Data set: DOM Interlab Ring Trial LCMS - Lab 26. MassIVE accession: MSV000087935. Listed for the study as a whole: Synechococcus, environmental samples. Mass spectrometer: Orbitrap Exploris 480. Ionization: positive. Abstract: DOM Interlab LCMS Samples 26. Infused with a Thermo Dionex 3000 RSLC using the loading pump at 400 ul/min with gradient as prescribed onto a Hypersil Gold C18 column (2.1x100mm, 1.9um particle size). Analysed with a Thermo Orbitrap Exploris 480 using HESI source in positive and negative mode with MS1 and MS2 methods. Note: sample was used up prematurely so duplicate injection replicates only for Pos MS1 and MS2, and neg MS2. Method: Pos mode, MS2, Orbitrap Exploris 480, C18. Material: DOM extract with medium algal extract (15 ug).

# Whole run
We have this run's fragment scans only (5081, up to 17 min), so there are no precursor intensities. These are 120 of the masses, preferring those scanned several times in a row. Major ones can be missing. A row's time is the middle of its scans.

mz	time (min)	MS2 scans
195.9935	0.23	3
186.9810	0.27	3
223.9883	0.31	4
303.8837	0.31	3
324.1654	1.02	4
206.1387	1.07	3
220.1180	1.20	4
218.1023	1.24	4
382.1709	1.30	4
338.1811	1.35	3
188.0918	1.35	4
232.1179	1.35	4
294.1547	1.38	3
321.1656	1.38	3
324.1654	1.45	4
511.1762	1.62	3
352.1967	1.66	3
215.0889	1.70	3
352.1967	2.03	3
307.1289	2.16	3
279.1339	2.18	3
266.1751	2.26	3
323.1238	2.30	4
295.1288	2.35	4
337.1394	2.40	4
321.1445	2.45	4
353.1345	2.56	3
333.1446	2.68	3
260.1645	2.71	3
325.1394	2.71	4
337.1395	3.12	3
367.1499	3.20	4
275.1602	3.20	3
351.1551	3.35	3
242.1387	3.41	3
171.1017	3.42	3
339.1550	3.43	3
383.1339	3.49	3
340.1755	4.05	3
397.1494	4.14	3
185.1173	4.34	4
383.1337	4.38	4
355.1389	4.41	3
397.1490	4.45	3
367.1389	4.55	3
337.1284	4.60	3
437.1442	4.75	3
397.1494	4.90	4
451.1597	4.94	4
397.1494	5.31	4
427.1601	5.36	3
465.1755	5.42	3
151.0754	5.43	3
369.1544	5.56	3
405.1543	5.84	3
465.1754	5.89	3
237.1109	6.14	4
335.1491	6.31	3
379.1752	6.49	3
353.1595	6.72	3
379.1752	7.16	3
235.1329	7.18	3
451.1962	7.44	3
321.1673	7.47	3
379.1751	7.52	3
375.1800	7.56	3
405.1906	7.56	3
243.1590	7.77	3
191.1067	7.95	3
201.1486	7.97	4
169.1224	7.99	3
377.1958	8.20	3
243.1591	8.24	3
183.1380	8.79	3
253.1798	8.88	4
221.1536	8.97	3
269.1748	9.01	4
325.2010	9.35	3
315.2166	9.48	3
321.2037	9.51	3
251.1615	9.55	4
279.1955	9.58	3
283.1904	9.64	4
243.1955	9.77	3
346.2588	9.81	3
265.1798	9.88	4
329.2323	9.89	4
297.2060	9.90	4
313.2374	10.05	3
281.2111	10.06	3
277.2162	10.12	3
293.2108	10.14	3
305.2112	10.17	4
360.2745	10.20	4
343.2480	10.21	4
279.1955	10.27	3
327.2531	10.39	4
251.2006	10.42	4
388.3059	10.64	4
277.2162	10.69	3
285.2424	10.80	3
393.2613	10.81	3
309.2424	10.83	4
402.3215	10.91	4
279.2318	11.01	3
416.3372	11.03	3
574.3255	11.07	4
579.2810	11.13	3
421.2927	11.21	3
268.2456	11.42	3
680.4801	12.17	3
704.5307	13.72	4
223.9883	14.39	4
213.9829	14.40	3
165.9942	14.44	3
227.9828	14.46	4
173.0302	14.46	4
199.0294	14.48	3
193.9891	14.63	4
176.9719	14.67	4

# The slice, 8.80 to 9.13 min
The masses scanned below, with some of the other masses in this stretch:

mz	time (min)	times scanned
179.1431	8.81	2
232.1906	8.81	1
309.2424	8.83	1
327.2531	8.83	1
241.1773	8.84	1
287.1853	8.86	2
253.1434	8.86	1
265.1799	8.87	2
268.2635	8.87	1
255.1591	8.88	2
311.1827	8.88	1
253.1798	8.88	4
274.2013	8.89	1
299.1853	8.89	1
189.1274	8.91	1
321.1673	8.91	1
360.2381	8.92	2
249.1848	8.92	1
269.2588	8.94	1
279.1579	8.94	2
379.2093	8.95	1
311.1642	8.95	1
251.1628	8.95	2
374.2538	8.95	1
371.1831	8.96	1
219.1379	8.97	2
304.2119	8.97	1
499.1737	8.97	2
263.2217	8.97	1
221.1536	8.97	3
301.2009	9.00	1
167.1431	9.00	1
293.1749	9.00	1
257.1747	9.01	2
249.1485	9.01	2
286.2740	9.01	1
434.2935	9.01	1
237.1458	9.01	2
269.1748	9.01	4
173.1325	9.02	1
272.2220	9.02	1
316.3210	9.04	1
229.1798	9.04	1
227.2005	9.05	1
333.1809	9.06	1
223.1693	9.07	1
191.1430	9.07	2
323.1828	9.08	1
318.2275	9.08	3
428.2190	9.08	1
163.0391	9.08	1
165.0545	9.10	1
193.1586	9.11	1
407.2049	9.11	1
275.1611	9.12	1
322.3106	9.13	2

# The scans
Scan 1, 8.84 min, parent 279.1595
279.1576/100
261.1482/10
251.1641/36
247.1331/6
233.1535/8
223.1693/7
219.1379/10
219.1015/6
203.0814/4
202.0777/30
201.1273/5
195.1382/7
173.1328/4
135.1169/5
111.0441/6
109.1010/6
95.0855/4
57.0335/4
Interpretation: Composition C16H23O4+; not identified further. (p = 1.00).
Peak formulas, by exact mass:
m/z 57.0335 C3H5O+
m/z 95.0855 C7H11+
m/z 109.1010 C8H13+
m/z 111.0441 C6H7O2+
m/z 135.1169 C10H15+
m/z 173.1328 C13H17+
m/z 195.1382 C12H19O2+ loss of C4H4O2
m/z 201.1273 C14H17O+ loss of C2H6O3
m/z 219.1015 C13H15O3+ loss of C3H8O
m/z 219.1379 C14H19O2+ loss of C2H4O2
m/z 223.1693 C14H23O2+ loss of C2O2
m/z 233.1535 C15H21O2+ loss of CH2O2
m/z 247.1331 C15H19O3+ loss of CH4O
m/z 251.1641 C15H23O3+ loss of CO
m/z 261.1482 C16H21O3+ loss of H2O
m/z 279.1576 precursor

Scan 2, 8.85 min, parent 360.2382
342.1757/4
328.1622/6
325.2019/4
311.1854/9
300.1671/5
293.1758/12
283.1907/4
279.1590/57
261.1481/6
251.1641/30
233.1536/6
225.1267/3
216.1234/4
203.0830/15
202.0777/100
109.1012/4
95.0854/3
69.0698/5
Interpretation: Composition C18H34NO6+; not identified further. A better scan would help confirm this.

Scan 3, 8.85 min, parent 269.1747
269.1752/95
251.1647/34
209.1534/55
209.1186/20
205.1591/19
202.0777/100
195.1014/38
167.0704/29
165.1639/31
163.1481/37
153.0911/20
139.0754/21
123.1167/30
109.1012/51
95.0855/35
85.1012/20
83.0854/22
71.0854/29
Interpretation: Composition C15H25O4+; not identified further. (p = 1.00).
Peak formulas, by exact mass:
m/z 71.0854 C5H11+
m/z 83.0854 C6H11+
m/z 85.1012 C6H13+
m/z 95.0855 C7H11+
m/z 109.1012 C8H13+
m/z 123.1167 C9H15+
m/z 139.0754 C8H11O2+
m/z 153.0911 C9H13O2+
m/z 163.1481 C12H19+
m/z 165.1639 C12H21+
m/z 167.0704 C9H11O3+
m/z 195.1014 C11H15O3+ loss of C4H10O
m/z 205.1591 C14H21O+ loss of CH2O2 + H2O
m/z 209.1534 C13H21O2+ loss of C2H4O2
m/z 251.1647 C15H23O3+ loss of H2O
m/z 269.1752 precursor

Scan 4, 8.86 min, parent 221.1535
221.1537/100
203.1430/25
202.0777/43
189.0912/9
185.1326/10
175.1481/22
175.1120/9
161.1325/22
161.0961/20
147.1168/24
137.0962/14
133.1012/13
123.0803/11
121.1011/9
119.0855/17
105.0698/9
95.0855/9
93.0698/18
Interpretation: Composition C14H21O2+; not identified further. (p = 1.00).
Peak formulas, by exact mass:
m/z 93.0698 C7H9+
m/z 95.0855 C7H11+
m/z 105.0698 C8H9+
m/z 119.0855 C9H11+
m/z 121.1011 C9H13+
m/z 123.0803 C8H11O+ loss of C6H10O
m/z 133.1012 C10H13+ loss of C4H8O2
m/z 137.0962 C9H13O+ loss of C5H8O
m/z 147.1168 C11H15+ loss of C3H6O2
m/z 161.0961 C11H13O+ loss of C3H8O
m/z 161.1325 C12H17+ loss of C2H4O2
m/z 175.1120 C12H15O+ loss of C2H6O
m/z 175.1481 C13H19+ loss of CH2O2
m/z 185.1326 C14H17+ loss of 2 H2O
m/z 203.1430 C14H19O+ loss of H2O
m/z 221.1537 precursor

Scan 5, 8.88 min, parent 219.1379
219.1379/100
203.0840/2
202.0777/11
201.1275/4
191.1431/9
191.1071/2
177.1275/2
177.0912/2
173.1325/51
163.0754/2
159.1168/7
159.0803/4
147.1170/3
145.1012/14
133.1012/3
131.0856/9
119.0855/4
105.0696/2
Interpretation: Composition C14H19O2+; not identified further. (p = 1.00).
Peak formulas, by exact mass:
m/z 105.0696 C8H9+
m/z 119.0855 C9H11+
m/z 131.0856 C10H11+ loss of C4H8O2
m/z 133.1012 C10H13+ loss of C4H6O2
m/z 145.1012 C11H13+ loss of C3H6O2
m/z 147.1170 C11H15+ loss of C3H4O2
m/z 159.0803 C11H11O+ loss of C3H8O
m/z 159.1168 C12H15+ loss of C2H4O2
m/z 173.1325 C13H17+ loss of CH2O2
m/z 177.0912 C11H13O2+ loss of C3H6
m/z 177.1275 C12H17O+ loss of C2H2O
m/z 191.1431 C13H19O+ loss of CO
m/z 201.1275 C14H17O+ loss of H2O
m/z 219.1379 precursor

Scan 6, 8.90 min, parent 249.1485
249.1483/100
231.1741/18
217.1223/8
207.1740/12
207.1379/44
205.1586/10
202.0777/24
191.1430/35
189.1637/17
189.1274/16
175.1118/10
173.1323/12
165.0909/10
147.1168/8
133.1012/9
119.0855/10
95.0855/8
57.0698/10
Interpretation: Ion C15H21O3+, likely [M+H]+ of C15H20O3; structure open. (p = 0.94).
Peak formulas, by exact mass:
m/z 57.0698 C4H9+
m/z 95.0855 C7H11+
m/z 119.0855 C9H11+
m/z 133.1012 C10H13+
m/z 147.1168 C11H15+
m/z 165.0909 C10H13O2+ loss of C5H8O
m/z 173.1323 C13H17+ loss of C2H4O3
m/z 175.1118 C12H15O+ loss of C3H6O2
m/z 189.1274 C13H17O+ loss of C2H4O2
m/z 191.1430 C13H19O+ loss of C2H2O2
m/z 205.1586 C14H21O+ loss of CO2
m/z 207.1379 C13H19O2+ loss of C2H2O
m/z 217.1223 C14H17O2+ loss of CH4O
m/z 249.1483 precursor

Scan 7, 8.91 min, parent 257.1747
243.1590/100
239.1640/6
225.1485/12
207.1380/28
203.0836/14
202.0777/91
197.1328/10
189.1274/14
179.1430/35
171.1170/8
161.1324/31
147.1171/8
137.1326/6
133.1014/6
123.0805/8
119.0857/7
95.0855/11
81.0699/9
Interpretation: Ion C14H25O4+, likely [M+H]+ of C14H24O4; structure open. (p = 0.86).
Peak formulas, by exact mass:
m/z 81.0699 C6H9+
m/z 95.0855 C7H11+
m/z 119.0857 C9H11+
m/z 123.0805 C8H11O+
m/z 133.1014 C10H13+
m/z 137.1326 C10H17+
m/z 147.1171 C11H15+
m/z 161.1324 C12H17+
m/z 171.1170 C13H15+
m/z 179.1430 C12H19O+ loss of C2H6O3
m/z 189.1274 C13H17O+
m/z 207.1380 C13H19O2+
m/z 225.1485 C13H21O3+ loss of CH4O
m/z 239.1640 C14H23O3+ loss of H2O
m/z 243.1590 C13H23O4+ loss of CH2

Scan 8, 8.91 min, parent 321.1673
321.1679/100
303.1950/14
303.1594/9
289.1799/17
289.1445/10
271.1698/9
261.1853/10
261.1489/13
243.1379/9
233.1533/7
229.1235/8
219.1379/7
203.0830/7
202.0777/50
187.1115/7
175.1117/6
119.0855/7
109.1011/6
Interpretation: Composition C16H26NaO5+; not identified further. This ion alone may not settle the call.

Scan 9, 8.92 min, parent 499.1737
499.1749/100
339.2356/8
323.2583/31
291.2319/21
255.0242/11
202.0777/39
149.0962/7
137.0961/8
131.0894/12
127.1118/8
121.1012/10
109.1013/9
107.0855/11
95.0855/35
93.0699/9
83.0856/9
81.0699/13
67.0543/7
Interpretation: Low-mass fragments fit 149.0962 C10H13O+, 137.0961 C9H13O+, 127.1118 C8H15O+, 121.1012 C9H13+, 109.1013 C8H13+, 107.0855 C8H11+, 95.0855 C7H11+, 93.0699 C7H9+, 83.0856 C6H11+, 81.0699 C6H9+, 67.0543 C5H7+.

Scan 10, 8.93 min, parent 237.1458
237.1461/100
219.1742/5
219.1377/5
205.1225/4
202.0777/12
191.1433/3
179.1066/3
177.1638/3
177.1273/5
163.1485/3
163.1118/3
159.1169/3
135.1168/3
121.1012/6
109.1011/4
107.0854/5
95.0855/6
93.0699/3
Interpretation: Ion C12H22NaO3+, likely [M+Na]+ of C12H22O3; structure open. This ion alone may not settle the call. (p = 0.73).
Peak formulas, by exact mass:
m/z 93.0699 C7H9+
m/z 95.0855 C7H11+
m/z 107.0854 C8H11+
m/z 109.1011 C8H13+
m/z 121.1012 C9H13+
m/z 135.1168 C10H15+
m/z 159.1169 C12H15+
m/z 163.1118 C11H15O+
m/z 163.1485 C12H19+
m/z 177.1273 C12H17O+
m/z 237.1461 precursor

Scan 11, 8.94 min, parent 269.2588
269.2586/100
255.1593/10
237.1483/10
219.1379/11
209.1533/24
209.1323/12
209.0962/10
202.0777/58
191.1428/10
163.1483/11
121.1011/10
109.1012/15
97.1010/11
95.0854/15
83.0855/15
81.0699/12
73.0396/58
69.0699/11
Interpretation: Best ion formula, uncertain: C16H33N2O+.

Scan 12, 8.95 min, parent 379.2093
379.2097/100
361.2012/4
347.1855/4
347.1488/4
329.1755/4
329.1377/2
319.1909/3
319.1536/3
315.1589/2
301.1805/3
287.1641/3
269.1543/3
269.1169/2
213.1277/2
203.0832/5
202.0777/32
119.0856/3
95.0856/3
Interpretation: Low-mass fragments fit 119.0856 C9H11+, 95.0856 C7H11+. Formula candidates: C19H32NaO6+, score 0.09.

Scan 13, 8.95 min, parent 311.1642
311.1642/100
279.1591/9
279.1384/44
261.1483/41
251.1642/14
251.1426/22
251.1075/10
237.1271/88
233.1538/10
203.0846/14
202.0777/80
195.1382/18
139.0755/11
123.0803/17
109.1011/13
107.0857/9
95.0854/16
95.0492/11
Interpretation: Best ion formula, uncertain: C20H23O3+. (p = 0.72).
Peak formulas, by exact mass:
m/z 95.0492 C6H7O+
m/z 95.0854 C7H11+
m/z 107.0857 C8H11+
m/z 109.1011 C8H13+
m/z 123.0803 C8H11O+
m/z 139.0755 C8H11O2+
m/z 195.1382 C12H19O2+
m/z 237.1271 C17H17O+ loss of C3H6O2
m/z 251.1075 C17H15O2+ loss of C3H8O
m/z 251.1426 C18H19O+ loss of C2H4O2
m/z 261.1483 C16H21O3+ loss of C4H2
m/z 279.1384 C19H19O2+ loss of CH4O
m/z 311.1642 precursor

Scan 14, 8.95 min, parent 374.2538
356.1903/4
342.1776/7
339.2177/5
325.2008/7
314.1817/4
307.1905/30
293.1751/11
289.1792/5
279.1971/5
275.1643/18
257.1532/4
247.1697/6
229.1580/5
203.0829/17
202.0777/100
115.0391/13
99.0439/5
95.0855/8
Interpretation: Best ion formula, uncertain: C19H36NO6+. This spectrum alone may not be enough to confirm it.

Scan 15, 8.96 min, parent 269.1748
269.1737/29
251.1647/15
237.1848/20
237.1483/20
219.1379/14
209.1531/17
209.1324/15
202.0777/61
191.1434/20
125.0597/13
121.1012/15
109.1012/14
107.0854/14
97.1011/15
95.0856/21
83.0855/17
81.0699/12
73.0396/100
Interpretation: Ion C15H25O4+, likely [M+H]+ of C15H24O4; structure open. (p = 0.85).
Peak formulas, by exact mass:
m/z 81.0699 C6H9+
m/z 83.0855 C6H11+
m/z 95.0856 C7H11+
m/z 97.1011 C7H13+
m/z 107.0854 C8H11+
m/z 109.1012 C8H13+
m/z 121.1012 C9H13+
m/z 125.0597 C7H9O2+
m/z 191.1434 C13H19O+ loss of C2H6O3
m/z 209.1531 C13H21O2+ loss of C2H4O2
m/z 219.1379 C14H19O2+
m/z 237.1483 C14H21O3+ loss of CH4O
m/z 251.1647 C15H23O3+ loss of H2O
m/z 269.1737 precursor

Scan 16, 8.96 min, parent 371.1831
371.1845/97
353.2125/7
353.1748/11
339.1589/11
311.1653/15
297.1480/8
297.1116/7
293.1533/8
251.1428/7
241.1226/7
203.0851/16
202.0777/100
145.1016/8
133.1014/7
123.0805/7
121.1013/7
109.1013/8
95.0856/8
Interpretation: Low-mass fragments fit 145.1016 C11H13+, 133.1014 C10H13+, 123.0805 C8H11O+, 121.1013 C9H13+, 109.1013 C8H13+, 95.0856 C7H11+. Formula candidates: C20H28NaO5+, score 0.23.

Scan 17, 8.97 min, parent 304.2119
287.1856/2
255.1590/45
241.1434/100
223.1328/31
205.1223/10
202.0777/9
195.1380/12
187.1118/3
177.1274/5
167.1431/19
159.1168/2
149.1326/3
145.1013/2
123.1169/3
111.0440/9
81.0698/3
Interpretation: Composition C15H30NO5+; not identified further. (p = 1.00).
Peak formulas, by exact mass:
m/z 111.0440 C6H7O2+
m/z 167.1431 C11H19O+
m/z 177.1274 C12H17O+
m/z 195.1380 C12H19O2+
m/z 205.1223 C13H17O2+
m/z 223.1328 C13H19O3+
m/z 241.1434 C13H21O4+
m/z 255.1590 C14H23O4+

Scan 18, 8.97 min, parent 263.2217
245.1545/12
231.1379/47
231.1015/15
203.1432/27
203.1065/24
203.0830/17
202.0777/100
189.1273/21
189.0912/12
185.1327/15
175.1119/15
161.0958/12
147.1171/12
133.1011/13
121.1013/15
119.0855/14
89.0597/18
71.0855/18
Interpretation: Low-mass fragments fit 89.0597 C4H9O2+, 71.0855 C5H11+. Possible markers: 89.0597 (polyethylene glycol unit).

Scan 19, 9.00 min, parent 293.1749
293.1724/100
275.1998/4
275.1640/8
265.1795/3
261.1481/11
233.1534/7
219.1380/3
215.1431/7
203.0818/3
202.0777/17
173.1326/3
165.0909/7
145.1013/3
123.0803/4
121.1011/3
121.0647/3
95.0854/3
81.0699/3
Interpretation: Neutral losses: H2O to 275.1640, CO to 265.1795, CH4O to 261.1481, C2H4O2 to 233.1534. Low-mass fragments fit 173.1326 C13H17+, 165.0909 C10H13O2+, 145.1013 C11H13+, 123.0803 C8H11O+, 121.1011 C9H13+, 121.0647 C8H9O+, 95.0854 C7H11+, 81.0699 C6H9+.

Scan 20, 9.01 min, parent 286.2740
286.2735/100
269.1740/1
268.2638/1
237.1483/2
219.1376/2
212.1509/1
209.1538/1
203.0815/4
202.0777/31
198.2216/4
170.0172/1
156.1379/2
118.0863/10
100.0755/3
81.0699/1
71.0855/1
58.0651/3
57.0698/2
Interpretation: Best ion formula, uncertain: C17H36NO2+.

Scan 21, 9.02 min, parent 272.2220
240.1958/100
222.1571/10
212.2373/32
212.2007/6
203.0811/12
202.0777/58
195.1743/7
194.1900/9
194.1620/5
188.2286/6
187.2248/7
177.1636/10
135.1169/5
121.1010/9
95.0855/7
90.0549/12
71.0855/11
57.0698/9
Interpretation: Ion C15H30NO3+, likely [M+H]+ of C15H29NO3; structure open. (p = 0.86).
Peak formulas, by exact mass:
m/z 57.0698 C4H9+
m/z 71.0855 C5H11+
m/z 90.0549 C3H8NO2+
m/z 95.0855 C7H11+
m/z 121.1010 C9H13+
m/z 135.1169 C10H15+
m/z 177.1636 C13H21+
m/z 194.1900 C13H24N+ loss of C2H6O3
m/z 195.1743 C13H23O+ loss of C2H7NO2
m/z 212.2007 C13H26NO+ loss of C2H4O2
m/z 240.1958 C14H26NO2+ loss of CH4O

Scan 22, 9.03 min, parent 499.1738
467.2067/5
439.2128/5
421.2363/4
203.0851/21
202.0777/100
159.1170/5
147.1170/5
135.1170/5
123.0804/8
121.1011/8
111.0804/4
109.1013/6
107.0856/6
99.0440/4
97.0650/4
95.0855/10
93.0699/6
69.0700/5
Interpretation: Low-mass fragments fit 123.0804 C8H11O+, 121.1011 C9H13+, 109.1013 C8H13+, 107.0856 C8H11+, 95.0855 C7H11+, 93.0699 C7H9+. Formula candidates: C23H32O10P+, score 0.13; C30H27O7+, score 0.08.

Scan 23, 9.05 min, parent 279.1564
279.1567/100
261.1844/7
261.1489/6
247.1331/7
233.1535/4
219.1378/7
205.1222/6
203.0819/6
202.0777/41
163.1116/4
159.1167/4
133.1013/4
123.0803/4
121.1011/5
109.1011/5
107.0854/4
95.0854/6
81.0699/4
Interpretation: Composition C14H24NaO4+; not identified further. This ion alone may not settle the call.

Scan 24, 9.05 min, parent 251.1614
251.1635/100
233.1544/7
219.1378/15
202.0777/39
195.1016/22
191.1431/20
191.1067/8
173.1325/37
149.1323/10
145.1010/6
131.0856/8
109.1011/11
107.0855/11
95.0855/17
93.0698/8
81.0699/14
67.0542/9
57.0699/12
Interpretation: Low-mass fragments fit 109.1011 C8H13+, 95.0855 C7H11+, 81.0699 C6H9+, 67.0542 C5H7+, 57.0699 C4H9+.

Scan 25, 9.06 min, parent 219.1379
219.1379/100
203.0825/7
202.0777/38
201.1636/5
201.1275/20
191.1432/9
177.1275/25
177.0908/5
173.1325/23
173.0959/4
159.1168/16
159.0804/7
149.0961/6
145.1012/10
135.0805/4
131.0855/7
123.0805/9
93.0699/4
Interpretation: Composition C14H19O2+; not identified further. (p = 1.00).
Peak formulas, by exact mass:
m/z 93.0699 C7H9+
m/z 123.0805 C8H11O+ loss of C6H8O
m/z 131.0855 C10H11+ loss of C4H8O2
m/z 135.0805 C9H11O+ loss of C5H8O
m/z 145.1012 C11H13+ loss of C3H6O2
m/z 149.0961 C10H13O+ loss of C4H6O
m/z 159.0804 C11H11O+ loss of C3H8O
m/z 159.1168 C12H15+ loss of C2H4O2
m/z 173.0959 C12H13O+ loss of C2H6O
m/z 173.1325 C13H17+ loss of CH2O2
m/z 177.0908 C11H13O2+ loss of C3H6
m/z 177.1275 C12H17O+ loss of C2H2O
m/z 191.1432 C13H19O+ loss of CO
m/z 201.1275 C14H17O+ loss of H2O
m/z 219.1379 precursor

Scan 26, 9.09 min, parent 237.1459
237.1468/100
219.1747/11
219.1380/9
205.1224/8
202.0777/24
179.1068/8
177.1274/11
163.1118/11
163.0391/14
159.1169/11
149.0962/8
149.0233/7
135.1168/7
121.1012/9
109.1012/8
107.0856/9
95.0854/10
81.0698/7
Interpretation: Ion C12H22NaO3+, likely [M+Na]+ of C12H22O3; structure open. This ion alone may not settle the call. (p = 0.88).
Peak formulas, by exact mass:
m/z 81.0698 C6H9+
m/z 95.0854 C7H11+
m/z 107.0856 C8H11+
m/z 109.1012 C8H13+
m/z 121.1012 C9H13+
m/z 135.1168 C10H15+
m/z 149.0962 C10H13O+
m/z 159.1169 C12H15+
m/z 163.1118 C11H15O+
m/z 177.1274 C12H17O+
m/z 237.1468 precursor

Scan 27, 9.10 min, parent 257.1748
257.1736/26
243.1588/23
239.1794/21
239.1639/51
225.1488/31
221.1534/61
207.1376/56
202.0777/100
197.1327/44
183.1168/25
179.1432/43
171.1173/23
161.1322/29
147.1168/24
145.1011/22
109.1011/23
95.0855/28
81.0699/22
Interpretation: Ion C14H25O4+, likely [M+H]+ of C14H24O4; structure open. (p = 0.87).
Peak formulas, by exact mass:
m/z 81.0699 C6H9+
m/z 95.0855 C7H11+
m/z 109.1011 C8H13+
m/z 145.1011 C11H13+
m/z 147.1168 C11H15+
m/z 161.1322 C12H17+
m/z 171.1173 C13H15+
m/z 179.1432 C12H19O+ loss of C2H6O3
m/z 207.1376 C13H19O2+
m/z 221.1534 C14H21O2+ loss of 2 H2O
m/z 225.1488 C13H21O3+ loss of CH4O
m/z 239.1639 C14H23O3+ loss of H2O
m/z 243.1588 C13H23O4+ loss of CH2
m/z 257.1736 precursor

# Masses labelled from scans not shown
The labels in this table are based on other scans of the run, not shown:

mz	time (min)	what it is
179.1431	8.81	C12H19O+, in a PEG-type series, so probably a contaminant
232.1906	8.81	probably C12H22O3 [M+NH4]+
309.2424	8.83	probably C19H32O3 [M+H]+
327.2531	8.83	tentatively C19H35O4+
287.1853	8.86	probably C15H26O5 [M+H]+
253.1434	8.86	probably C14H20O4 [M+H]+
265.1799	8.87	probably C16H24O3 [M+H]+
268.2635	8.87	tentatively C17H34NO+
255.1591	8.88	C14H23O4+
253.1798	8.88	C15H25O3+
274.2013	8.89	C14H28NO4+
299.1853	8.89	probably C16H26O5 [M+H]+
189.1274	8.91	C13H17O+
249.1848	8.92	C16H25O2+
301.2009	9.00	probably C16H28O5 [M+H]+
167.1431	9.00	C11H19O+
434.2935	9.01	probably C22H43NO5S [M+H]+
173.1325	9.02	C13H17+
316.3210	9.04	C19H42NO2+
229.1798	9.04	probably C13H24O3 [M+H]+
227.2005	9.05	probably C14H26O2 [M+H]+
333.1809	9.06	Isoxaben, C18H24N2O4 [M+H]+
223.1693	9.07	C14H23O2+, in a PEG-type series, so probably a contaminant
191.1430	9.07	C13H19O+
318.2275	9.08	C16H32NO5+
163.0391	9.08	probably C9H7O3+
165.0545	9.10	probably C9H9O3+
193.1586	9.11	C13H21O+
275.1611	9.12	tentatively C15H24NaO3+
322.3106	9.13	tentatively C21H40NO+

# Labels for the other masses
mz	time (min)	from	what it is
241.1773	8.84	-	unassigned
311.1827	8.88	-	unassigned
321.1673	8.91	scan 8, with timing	probably [M+Na]+ of the molecule that gives 299.1853 (C16H26O5)
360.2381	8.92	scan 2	probably C18H34NO6+
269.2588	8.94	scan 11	tentatively C16H33N2O+
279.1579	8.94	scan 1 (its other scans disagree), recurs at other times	C16H23O4+ (perhaps background, or a peak's tail)
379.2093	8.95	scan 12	unassigned
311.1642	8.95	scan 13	tentatively C20H23O3+
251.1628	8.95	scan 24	unassigned
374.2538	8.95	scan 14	tentatively C19H36NO6+
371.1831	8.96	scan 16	unassigned
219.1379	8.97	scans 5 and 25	C14H19O2+
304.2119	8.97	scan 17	C15H30NO5+
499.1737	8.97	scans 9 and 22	unassigned
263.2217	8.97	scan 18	unassigned
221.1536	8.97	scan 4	C14H21O2+
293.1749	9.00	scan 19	unassigned
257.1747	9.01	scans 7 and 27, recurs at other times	probably C14H24O4 [M+H]+ (perhaps background, or a peak's tail)
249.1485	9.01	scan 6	probably C15H20O3 [M+H]+
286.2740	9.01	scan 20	tentatively C17H36NO2+
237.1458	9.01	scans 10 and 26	probably C12H22O3 [M+Na]+
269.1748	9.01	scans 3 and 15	probably C15H24O4 [M+H]+
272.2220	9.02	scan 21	probably C15H29NO3 [M+H]+
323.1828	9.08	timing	probably [M+Na]+ of the molecule that gives 301.2009 (C16H28O5)
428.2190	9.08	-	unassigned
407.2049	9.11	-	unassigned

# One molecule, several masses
- At 8.89 min, 2 masses probably come from one molecule, C16H26O5: 299.1853 [M+H]+ and 321.1673 [M+Na]+.
- At 9.00 min, 2 masses probably come from one molecule, C16H28O5: 301.2009 [M+H]+ and 323.1828 [M+Na]+.